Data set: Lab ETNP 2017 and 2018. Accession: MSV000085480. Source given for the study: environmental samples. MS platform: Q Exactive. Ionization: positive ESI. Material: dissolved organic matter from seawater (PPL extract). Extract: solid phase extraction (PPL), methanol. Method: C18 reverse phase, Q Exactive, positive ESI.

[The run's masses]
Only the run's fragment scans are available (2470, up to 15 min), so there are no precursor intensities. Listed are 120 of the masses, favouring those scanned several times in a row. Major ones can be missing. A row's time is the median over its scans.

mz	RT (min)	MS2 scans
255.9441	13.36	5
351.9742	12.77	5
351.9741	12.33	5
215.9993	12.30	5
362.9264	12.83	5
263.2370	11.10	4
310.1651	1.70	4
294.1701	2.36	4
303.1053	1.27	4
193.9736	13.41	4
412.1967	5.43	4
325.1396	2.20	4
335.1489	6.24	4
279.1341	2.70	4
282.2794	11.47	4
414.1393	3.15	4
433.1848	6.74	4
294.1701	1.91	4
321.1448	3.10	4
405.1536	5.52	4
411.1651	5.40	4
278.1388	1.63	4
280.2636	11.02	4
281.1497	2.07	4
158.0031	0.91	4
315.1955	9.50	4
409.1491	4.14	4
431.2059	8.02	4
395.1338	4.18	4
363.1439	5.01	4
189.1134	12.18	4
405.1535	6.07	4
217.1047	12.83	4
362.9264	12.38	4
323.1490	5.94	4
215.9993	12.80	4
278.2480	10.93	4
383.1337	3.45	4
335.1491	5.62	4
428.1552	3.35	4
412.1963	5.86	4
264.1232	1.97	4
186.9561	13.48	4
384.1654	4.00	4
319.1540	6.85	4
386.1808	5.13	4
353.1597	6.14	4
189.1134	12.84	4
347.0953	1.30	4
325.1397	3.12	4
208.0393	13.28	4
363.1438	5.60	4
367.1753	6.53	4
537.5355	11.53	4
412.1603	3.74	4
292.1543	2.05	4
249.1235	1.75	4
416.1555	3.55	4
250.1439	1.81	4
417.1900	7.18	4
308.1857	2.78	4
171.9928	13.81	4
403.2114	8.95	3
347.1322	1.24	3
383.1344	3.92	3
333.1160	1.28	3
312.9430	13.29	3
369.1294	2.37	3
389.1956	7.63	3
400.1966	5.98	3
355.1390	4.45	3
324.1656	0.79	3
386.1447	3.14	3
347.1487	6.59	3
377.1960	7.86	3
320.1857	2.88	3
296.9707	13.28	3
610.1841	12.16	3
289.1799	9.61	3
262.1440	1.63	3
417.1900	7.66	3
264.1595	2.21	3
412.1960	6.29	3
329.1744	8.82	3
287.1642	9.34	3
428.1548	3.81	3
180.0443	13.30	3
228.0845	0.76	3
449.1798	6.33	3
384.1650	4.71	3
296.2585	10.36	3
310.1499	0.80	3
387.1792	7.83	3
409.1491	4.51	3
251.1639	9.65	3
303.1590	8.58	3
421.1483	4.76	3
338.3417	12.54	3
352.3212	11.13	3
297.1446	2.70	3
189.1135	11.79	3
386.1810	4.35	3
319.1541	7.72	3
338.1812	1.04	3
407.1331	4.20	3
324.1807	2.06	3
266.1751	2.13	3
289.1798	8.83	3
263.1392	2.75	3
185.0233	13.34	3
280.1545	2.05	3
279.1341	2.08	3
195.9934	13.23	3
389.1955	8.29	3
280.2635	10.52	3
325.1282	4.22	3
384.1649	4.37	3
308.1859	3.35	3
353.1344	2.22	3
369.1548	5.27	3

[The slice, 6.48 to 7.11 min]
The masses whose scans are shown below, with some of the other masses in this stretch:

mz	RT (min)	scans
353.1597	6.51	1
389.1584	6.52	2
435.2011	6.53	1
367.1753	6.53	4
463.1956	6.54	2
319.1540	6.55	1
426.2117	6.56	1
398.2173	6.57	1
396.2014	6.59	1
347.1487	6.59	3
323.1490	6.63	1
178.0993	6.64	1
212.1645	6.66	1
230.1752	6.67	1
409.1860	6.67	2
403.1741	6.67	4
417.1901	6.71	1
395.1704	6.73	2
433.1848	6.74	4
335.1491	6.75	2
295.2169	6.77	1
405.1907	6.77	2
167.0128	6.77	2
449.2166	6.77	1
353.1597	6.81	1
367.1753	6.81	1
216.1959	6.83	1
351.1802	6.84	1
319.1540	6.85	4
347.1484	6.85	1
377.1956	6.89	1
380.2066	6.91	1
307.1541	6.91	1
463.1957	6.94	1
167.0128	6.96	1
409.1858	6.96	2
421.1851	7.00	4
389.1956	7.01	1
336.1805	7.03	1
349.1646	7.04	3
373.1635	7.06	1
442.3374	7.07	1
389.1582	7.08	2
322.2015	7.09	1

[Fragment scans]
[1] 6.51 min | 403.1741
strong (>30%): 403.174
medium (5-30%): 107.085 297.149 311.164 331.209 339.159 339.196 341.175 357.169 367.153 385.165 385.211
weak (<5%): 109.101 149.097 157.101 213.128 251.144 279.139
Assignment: Ion formula probably C22H27O7+. This scan alone may not settle the call. Estimated probability 0.82.
Peak assignments:
107.085 C8H11+
109.101 C8H13+
149.097 C10H13O+
157.101 C12H13+
213.128 C15H17O+
251.144 C18H19O+
279.139 C19H19O2+
297.149 C19H21O3+
311.164 C20H23O3+
339.159 C21H23O4+
341.175 C21H25O4+
357.169 C21H25O5+
367.153 C22H23O5+
385.165 C22H25O6+
403.174 precursor

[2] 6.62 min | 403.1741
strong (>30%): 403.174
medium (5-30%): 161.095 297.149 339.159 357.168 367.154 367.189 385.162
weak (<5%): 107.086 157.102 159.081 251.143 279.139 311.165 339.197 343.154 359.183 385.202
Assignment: Composition C22H27O7+; not identified further. This scan alone may not settle the call. Estimated probability 0.97.
Peak assignments:
107.086 C8H11+
157.102 C12H13+
159.081 C11H11O+
161.095 C11H13O+
251.143 C18H19O+
297.149 C19H21O3+
311.165 C20H23O3+
339.159 C21H23O4+
343.154 C20H23O5+
367.154 C22H23O5+
403.174 precursor

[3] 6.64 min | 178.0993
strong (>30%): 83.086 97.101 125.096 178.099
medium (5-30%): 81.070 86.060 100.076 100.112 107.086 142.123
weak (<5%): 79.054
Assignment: [M+H]+ of C8H16ClNO; best candidate, uncertain: 8-chlorooctanamide, NC(=O)CCCCCCCCl. Estimated probability 0.64. Likely class: Fatty Acyls.
Possible structures for C8H16ClNO [M+H]+ (probability):
8-chlorooctanamide, NC(=O)CCCCCCCCl 0.64
other 0.36
Peak assignments:
79.054 C6H7+
81.070 C6H9+
83.086 C6H11+
86.060 C4H8NO+
97.101 C7H13+
100.076 C5H10NO+
100.112 C6H14N+
142.123 C8H16NO+
178.099 precursor

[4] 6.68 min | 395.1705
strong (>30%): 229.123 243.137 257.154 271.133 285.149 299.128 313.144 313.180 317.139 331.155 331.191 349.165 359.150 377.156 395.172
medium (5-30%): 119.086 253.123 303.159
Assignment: Ion C20H27O8+, likely [M+H]+ of C20H26O8; structure open. Estimated probability 0.87.
Peak assignments:
119.086 C9H11+
229.123 C15H17O2+
243.137 C16H19O2+
253.123 C17H17O2+
257.154 C17H21O2+
271.133 C17H19O3+
285.149 C18H21O3+
299.128 C18H19O4+
303.159 C18H23O4+
313.144 C19H21O4+
317.139 C18H21O5+
331.155 C19H23O5+
349.165 C19H25O6+
359.150 C20H23O6+
395.172 precursor

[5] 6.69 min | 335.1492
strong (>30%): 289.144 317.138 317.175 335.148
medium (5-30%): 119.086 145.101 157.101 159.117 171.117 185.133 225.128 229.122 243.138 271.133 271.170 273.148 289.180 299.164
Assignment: Ion C18H23O6+, likely [M+H]+ of C18H22O6; structure open. Estimated probability 0.74.
Peak assignments:
119.086 C9H11+
145.101 C11H13+
157.101 C12H13+
159.117 C12H15+
171.117 C13H15+
185.133 C14H17+
225.128 C16H17O+
229.122 C15H17O2+
243.138 C16H19O2+
271.133 C17H19O3+
273.148 C17H21O3+
289.144 C17H21O4+
317.138 C18H21O5+
335.148 precursor

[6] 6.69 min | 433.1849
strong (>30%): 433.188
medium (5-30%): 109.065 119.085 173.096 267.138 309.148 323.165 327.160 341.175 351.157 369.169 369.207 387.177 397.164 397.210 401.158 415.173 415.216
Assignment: Ion formula probably C23H29O8+. Estimated probability 0.64.
Peak assignments:
109.065 C7H9O+
119.085 C9H11+
173.096 C12H13O+
267.138 C18H19O2+
309.148 C20H21O3+
323.165 C21H23O3+
327.160 C20H23O4+
341.175 C21H25O4+
397.164 C23H25O6+
433.188 precursor

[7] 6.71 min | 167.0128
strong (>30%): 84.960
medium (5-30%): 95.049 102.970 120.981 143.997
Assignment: Likely inorganic or metal-containing ion. Estimated probability 0.80.

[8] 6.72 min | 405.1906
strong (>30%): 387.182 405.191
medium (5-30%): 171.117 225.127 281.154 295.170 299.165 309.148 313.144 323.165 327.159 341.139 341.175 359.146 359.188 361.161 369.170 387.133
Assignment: Ion C22H29O7+, likely [M+H]+ of C22H28O7; structure open. Estimated probability 0.83.
Peak assignments:
171.117 C13H15+
225.127 C16H17O+
281.154 C19H21O2+
295.170 C20H23O2+
299.165 C19H23O3+
309.148 C20H21O3+
313.144 C19H21O4+
323.165 C21H23O3+
327.159 C20H23O4+
341.139 C20H21O5+
341.175 C21H25O4+
369.170 C22H25O5+
405.191 precursor

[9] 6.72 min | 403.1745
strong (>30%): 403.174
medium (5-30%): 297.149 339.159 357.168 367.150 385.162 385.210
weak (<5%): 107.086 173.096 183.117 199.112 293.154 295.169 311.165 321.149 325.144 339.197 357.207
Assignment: Ion formula probably C22H27O7+. This scan alone may not settle the call. Estimated probability 0.82.
Peak assignments:
107.086 C8H11+
173.096 C12H13O+
183.117 C14H15+
199.112 C14H15O+
293.154 C20H21O2+
295.169 C20H23O2+
297.149 C19H21O3+
311.165 C20H23O3+
321.149 C21H21O3+
325.144 C20H21O4+
339.159 C21H23O4+
403.174 precursor

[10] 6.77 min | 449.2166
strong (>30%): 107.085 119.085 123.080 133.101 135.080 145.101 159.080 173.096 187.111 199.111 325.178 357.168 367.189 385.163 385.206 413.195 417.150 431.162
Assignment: Ion formula probably C24H33O8+. Estimated probability 0.62.
Peak assignments:
107.085 C8H11+
119.085 C9H11+
123.080 C8H11O+
133.101 C10H13+
135.080 C9H11O+
145.101 C11H13+
159.080 C11H11O+
173.096 C12H13O+
187.111 C13H15O+
199.111 C14H15O+
413.195 C24H29O6+

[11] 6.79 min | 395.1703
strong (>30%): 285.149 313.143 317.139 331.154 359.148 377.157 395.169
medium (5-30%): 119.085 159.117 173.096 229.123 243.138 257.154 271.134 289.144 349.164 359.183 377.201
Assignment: Ion C20H27O8+, likely [M+H]+ of C20H26O8; structure open. Estimated probability 0.95.
Peak assignments:
119.085 C9H11+
159.117 C12H15+
173.096 C12H13O+
229.123 C15H17O2+
243.138 C16H19O2+
257.154 C17H21O2+
271.134 C17H19O3+
285.149 C18H21O3+
289.144 C17H21O4+
313.143 C19H21O4+
317.139 C18H21O5+
331.154 C19H23O5+
349.164 C19H25O6+
395.169 precursor

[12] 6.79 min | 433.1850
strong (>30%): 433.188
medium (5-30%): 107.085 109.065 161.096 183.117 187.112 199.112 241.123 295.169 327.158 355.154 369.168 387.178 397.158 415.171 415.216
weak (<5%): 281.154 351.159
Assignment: Ion formula probably C23H29O8+. This scan alone may not settle the call. Estimated probability 0.90.
Peak assignments:
107.085 C8H11+
109.065 C7H9O+
161.096 C11H13O+
183.117 C14H15+
187.112 C13H15O+
199.112 C14H15O+
241.123 C16H17O2+
281.154 C19H21O2+
295.169 C20H23O2+
351.159 C22H23O4+
355.154 C21H23O5+
433.188 precursor

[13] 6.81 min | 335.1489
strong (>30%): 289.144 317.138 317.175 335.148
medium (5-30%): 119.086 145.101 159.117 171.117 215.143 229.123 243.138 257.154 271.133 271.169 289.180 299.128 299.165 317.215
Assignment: Ion C18H23O6+, likely [M+H]+ of C18H22O6; structure open. Estimated probability 0.73.
Peak assignments:
119.086 C9H11+
145.101 C11H13+
159.117 C12H15+
171.117 C13H15+
215.143 C15H19O+
229.123 C15H17O2+
243.138 C16H19O2+
257.154 C17H21O2+
271.133 C17H19O3+
289.144 C17H21O4+
299.128 C18H19O4+
317.138 C18H21O5+
335.148 precursor

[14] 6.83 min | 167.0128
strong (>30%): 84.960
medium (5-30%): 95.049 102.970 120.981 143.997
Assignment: Likely inorganic or metal-containing ion. Estimated probability 0.80.

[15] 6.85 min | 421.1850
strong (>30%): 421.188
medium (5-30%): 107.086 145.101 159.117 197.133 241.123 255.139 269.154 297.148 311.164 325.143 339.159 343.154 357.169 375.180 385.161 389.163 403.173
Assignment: Ion C22H29O8+, likely [M+H]+ of C22H28O8; structure open. Estimated probability 0.85.
Possible structures for C22H28O8 [M+H]+ (probability):
CC1CC12C(=O)C1=C(C(=O)C2O)C2(C)CCCC(C)(CC(=O)O)C2C(O)C1OC=O 0.10
other 0.90
Peak assignments:
107.086 C8H11+
145.101 C11H13+
159.117 C12H15+
197.133 C15H17+
241.123 C16H17O2+
255.139 C17H19O2+
269.154 C18H21O2+
297.148 C19H21O3+
311.164 C20H23O3+
325.143 C20H21O4+
339.159 C21H23O4+
343.154 C20H23O5+
357.169 C21H25O5+
375.180 C21H27O6+
421.188 precursor

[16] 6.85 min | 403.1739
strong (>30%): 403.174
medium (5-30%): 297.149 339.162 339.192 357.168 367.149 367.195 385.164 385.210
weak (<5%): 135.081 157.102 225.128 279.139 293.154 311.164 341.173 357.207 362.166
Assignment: Composition C22H27O7+; not identified further. This scan alone may not settle the call. Estimated probability 0.92.
Peak assignments:
135.081 C9H11O+
157.102 C12H13+
225.128 C16H17O+
279.139 C19H19O2+
293.154 C20H21O2+
297.149 C19H21O3+
311.164 C20H23O3+
385.164 C22H25O6+
403.174 precursor

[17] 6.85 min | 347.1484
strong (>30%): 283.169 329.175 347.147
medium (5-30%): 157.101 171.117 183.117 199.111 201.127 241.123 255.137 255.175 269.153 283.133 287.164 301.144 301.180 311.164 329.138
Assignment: Ion C19H23O6+, likely [M+H]+ of C19H22O6; structure open. Estimated probability 0.93.
Peak assignments:
157.101 C12H13+
171.117 C13H15+
183.117 C14H15+
199.111 C14H15O+
201.127 C14H17O+
241.123 C16H17O2+
255.137 C17H19O2+
269.153 C18H21O2+
283.133 C18H19O3+
301.144 C18H21O4+
329.138 C19H21O5+
347.147 precursor

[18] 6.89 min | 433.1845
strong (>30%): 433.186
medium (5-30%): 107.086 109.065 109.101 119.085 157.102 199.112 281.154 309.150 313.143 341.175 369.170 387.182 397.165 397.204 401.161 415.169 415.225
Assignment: Ion C23H29O8+, likely [M+H]+ of C23H28O8; structure open. Estimated probability 0.79.
Peak assignments:
107.086 C8H11+
109.065 C7H9O+
109.101 C8H13+
119.085 C9H11+
157.102 C12H13+
199.112 C14H15O+
281.154 C19H21O2+
313.143 C19H21O4+
341.175 C21H25O4+
369.170 C22H25O5+
397.165 C23H25O6+
401.161 C22H25O7+
433.186 precursor

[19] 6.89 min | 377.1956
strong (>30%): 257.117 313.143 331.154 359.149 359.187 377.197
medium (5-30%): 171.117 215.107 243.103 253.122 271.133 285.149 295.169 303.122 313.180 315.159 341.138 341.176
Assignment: Ion formula probably C21H29O6+. Estimated probability 0.82.
Peak assignments:
171.117 C13H15+
215.107 C14H15O2+
243.103 C15H15O3+
257.117 C16H17O3+
271.133 C17H19O3+
285.149 C18H21O3+
295.169 C20H23O2+
303.122 C17H19O5+
313.143 C19H21O4+
313.180 C20H25O3+
315.159 C19H23O4+
331.154 C19H23O5+
341.176 C21H25O4+
377.197 precursor

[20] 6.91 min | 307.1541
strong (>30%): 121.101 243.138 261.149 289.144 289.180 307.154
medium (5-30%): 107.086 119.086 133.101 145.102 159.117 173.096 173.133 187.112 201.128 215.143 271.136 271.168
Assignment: Ion C17H23O5+, likely [M+H]+ of C17H22O5; structure open. Estimated probability 0.79.
Peak assignments:
107.086 C8H11+
119.086 C9H11+
121.101 C9H13+
133.101 C10H13+
145.102 C11H13+
159.117 C12H15+
173.096 C12H13O+
173.133 C13H17+
187.112 C13H15O+
201.128 C14H17O+
215.143 C15H19O+
243.138 C16H19O2+
261.149 C16H21O3+
289.144 C17H21O4+
307.154 precursor

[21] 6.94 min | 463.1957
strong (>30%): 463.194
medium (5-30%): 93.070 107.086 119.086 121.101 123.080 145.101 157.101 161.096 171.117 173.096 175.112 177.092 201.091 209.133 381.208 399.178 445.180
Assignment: Composition C24H31O9+; not identified further. This scan alone may not settle the call. Estimated probability 0.97.
Possible structures for C24H30O9 [M+H]+ (probability):
COC(=O)C1CC(OC(C)=O)C(=O)C2C1(C)CCC1C(=O)OC(C(O)c3ccco3)CC12C 0.06
Retrocalamin, COC(=O)CC(O)C1(C)CC(=O)C(O)C2(C)C1CCC1(C)C(c3ccoc3)OC(=O)C3OC312 0.04
other 0.90
Peak assignments:
93.070 C7H9+
107.086 C8H11+
119.086 C9H11+
121.101 C9H13+
123.080 C8H11O+
145.101 C11H13+
157.101 C12H13+
161.096 C11H13O+
171.117 C13H15+
173.096 C12H13O+
175.112 C12H15O+
177.092 C11H13O2+
201.091 C13H13O2+
209.133 C16H17+
463.194 precursor

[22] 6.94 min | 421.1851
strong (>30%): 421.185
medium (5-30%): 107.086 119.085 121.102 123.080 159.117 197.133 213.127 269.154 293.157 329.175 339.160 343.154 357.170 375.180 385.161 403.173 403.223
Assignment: Ion C22H29O8+, likely [M+H]+ of C22H28O8; structure open. Estimated probability 0.85.
Possible structures for C22H28O8 [M+H]+ (probability):
CC1CC12C(=O)C1=C(C(=O)C2O)C2(C)CCCC(C)(CC(=O)O)C2C(O)C1OC=O 0.10
other 0.90
Peak assignments:
107.086 C8H11+
119.085 C9H11+
121.102 C9H13+
123.080 C8H11O+
159.117 C12H15+
197.133 C15H17+
213.127 C15H17O+
269.154 C18H21O2+
329.175 C20H25O4+
339.160 C21H23O4+
343.154 C20H23O5+
357.170 C21H25O5+
375.180 C21H27O6+
421.185 precursor

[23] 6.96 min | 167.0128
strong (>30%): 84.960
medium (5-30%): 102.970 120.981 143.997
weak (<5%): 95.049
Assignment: Likely inorganic or metal-containing ion. Estimated probability 0.80.

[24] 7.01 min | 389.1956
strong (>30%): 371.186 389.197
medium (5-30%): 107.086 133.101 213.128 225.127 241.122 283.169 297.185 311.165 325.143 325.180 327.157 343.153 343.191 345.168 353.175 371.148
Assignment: Ion C22H29O6+, likely [M+H]+ of C22H28O6; structure open. Estimated probability 0.76.
Peak assignments:
107.086 C8H11+
133.101 C10H13+
213.128 C15H17O+
225.127 C16H17O+
241.122 C16H17O2+
283.169 C19H23O2+
297.185 C20H25O2+
311.165 C20H23O3+
325.143 C20H21O4+
325.180 C21H25O3+
343.153 C20H23O5+
343.191 C21H27O4+
353.175 C22H25O4+
371.186 C22H27O5+
389.197 precursor

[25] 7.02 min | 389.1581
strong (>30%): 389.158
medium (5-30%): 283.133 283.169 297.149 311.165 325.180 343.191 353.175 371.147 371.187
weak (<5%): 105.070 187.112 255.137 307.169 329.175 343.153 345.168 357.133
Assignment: Ion formula probably C19H26NaO7+. Estimated probability 0.74.
Peak assignments:
105.070 C8H9+
187.112 C13H15O+
255.137 C17H19O2+
283.133 C18H19O3+
297.149 C19H21O3+
345.168 C18H26NaO5+
371.147 C19H24NaO6+
389.158 precursor

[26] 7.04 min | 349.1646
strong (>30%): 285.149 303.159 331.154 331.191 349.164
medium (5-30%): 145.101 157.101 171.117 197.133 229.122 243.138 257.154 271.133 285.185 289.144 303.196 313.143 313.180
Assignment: Ion C19H25O6+, likely [M+H]+ of C19H24O6; structure open. Estimated probability 0.88.
Peak assignments:
145.101 C11H13+
157.101 C12H13+
171.117 C13H15+
197.133 C15H17+
229.122 C15H17O2+
243.138 C16H19O2+
257.154 C17H21O2+
271.133 C17H19O3+
285.149 C18H21O3+
289.144 C17H21O4+
303.159 C18H23O4+
313.143 C19H21O4+
331.154 C19H23O5+
349.164 precursor

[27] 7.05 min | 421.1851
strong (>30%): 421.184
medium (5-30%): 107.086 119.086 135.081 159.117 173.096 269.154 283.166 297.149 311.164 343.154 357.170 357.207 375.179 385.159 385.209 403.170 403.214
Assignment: Ion C22H29O8+, likely [M+H]+ of C22H28O8; structure open. This scan alone may not settle the call. Estimated probability 0.77.
Peak assignments:
107.086 C8H11+
119.086 C9H11+
135.081 C9H11O+
159.117 C12H15+
173.096 C12H13O+
269.154 C18H21O2+
297.149 C19H21O3+
311.164 C20H23O3+
343.154 C20H23O5+
357.170 C21H25O5+
421.184 precursor

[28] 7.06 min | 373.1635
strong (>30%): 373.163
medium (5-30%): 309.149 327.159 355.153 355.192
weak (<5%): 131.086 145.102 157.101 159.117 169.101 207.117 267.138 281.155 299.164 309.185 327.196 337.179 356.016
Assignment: Ion formula probably C19H26NaO6+. This ion alone may not settle the call. Estimated probability 0.60.
Peak assignments:
131.086 C10H11+
145.102 C11H13+
157.101 C12H13+
159.117 C12H15+
169.101 C13H13+
207.117 C16H15+
267.138 C18H19O2+
281.155 C19H21O2+
299.164 C19H23O3+
373.163 precursor

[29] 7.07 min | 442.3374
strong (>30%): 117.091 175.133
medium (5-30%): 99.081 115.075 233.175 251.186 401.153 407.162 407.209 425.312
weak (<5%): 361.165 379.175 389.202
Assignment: [M+NH4]+ of C21H44O8, probably PPG (7), CC(O)COC(C)COC(C)COC(C)COC(C)COC(C)COC(C)CO. Estimated probability 0.72. Likely class: Organooxygen compounds.
Possible structures for C21H44O8 [M+NH4]+ (probability):
PPG (7), CC(O)COC(C)COC(C)COC(C)COC(C)COC(C)COC(C)CO 0.72
CC(O)COCC(C)OCC(C)OCC(C)OCC(C)OCC(C)OCC(C)O 0.04
other 0.24
Peak assignments:
99.081 C6H11O+
115.075 C6H11O2+
117.091 C6H13O2+
175.133 C9H19O3+
233.175 C12H25O4+
251.186 C12H27O5+
425.312 C21H45O8+

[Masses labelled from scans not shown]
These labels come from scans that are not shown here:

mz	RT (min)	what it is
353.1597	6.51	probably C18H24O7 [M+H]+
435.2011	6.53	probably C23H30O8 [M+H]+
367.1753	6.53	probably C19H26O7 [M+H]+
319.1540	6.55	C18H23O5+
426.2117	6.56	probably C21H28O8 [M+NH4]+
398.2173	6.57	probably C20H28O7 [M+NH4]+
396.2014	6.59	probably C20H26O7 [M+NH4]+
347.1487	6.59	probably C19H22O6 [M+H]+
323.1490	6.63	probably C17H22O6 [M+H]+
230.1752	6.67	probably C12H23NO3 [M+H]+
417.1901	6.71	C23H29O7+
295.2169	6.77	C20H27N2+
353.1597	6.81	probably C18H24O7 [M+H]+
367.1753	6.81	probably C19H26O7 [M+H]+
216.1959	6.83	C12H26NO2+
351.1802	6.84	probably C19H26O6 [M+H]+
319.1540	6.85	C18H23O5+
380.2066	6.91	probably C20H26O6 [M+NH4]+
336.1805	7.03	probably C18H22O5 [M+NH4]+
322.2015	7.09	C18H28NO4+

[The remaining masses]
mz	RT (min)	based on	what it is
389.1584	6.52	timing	probably [M+Na]+ of the molecule that gives 367.1753 (C19H26O7)
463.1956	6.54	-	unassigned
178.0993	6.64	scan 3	tentatively 8-chlorooctanamide, C8H16ClNO [M+H]+
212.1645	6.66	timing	probably [M+H-H2O]+ of the molecule that gives 230.1752 (C12H23NO3)
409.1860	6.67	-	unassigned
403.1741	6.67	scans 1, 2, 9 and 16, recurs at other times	tentatively C22H27O7+ (perhaps background, or a peak's tail)
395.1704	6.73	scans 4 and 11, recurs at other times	probably C20H26O8 [M+H]+ (perhaps background, or a peak's tail)
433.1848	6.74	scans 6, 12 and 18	probably C23H28O8 [M+H]+
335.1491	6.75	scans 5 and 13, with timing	probably [M+H-H2O]+ of the molecule that gives 353.1597 (C18H24O7)
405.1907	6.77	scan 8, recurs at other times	probably C22H28O7 [M+H]+ (perhaps background, or a peak's tail)
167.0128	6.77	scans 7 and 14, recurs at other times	probably an inorganic or metal-containing ion (perhaps background, or a peak's tail)
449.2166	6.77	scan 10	tentatively C24H33O8+
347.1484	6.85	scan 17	probably C19H22O6 [M+H]+
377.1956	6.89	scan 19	tentatively C21H29O6+
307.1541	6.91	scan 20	probably C17H22O5 [M+H]+
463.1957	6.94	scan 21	probably C24H31O9+
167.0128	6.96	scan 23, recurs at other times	probably an inorganic or metal-containing ion (perhaps background, or a peak's tail)
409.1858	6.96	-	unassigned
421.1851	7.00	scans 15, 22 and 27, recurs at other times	probably C22H28O8 [M+H]+ (perhaps background, or a peak's tail)
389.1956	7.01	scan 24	probably C22H28O6 [M+H]+
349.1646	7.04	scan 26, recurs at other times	probably C19H24O6 [M+H]+ (perhaps background, or a peak's tail)
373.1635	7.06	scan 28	tentatively C19H26NaO6+
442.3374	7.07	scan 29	likely PPG (7), C21H44O8 [M+NH4]+, usually a lab contaminant
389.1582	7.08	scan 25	tentatively C19H26NaO7+

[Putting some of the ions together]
- At 6.53 min, 2 masses probably come from one molecule, C19H26O7: 367.1753 [M+H]+ and 389.1584 [M+Na]+.
- At 6.67 min, 2 masses probably come from one molecule, C12H23NO3: 230.1752 [M+H]+ and 212.1645 [M+H-H2O]+.
- At 6.81 min, 2 masses probably come from one molecule, C18H24O7: 353.1597 [M+H]+ and 335.1491 [M+H-H2O]+.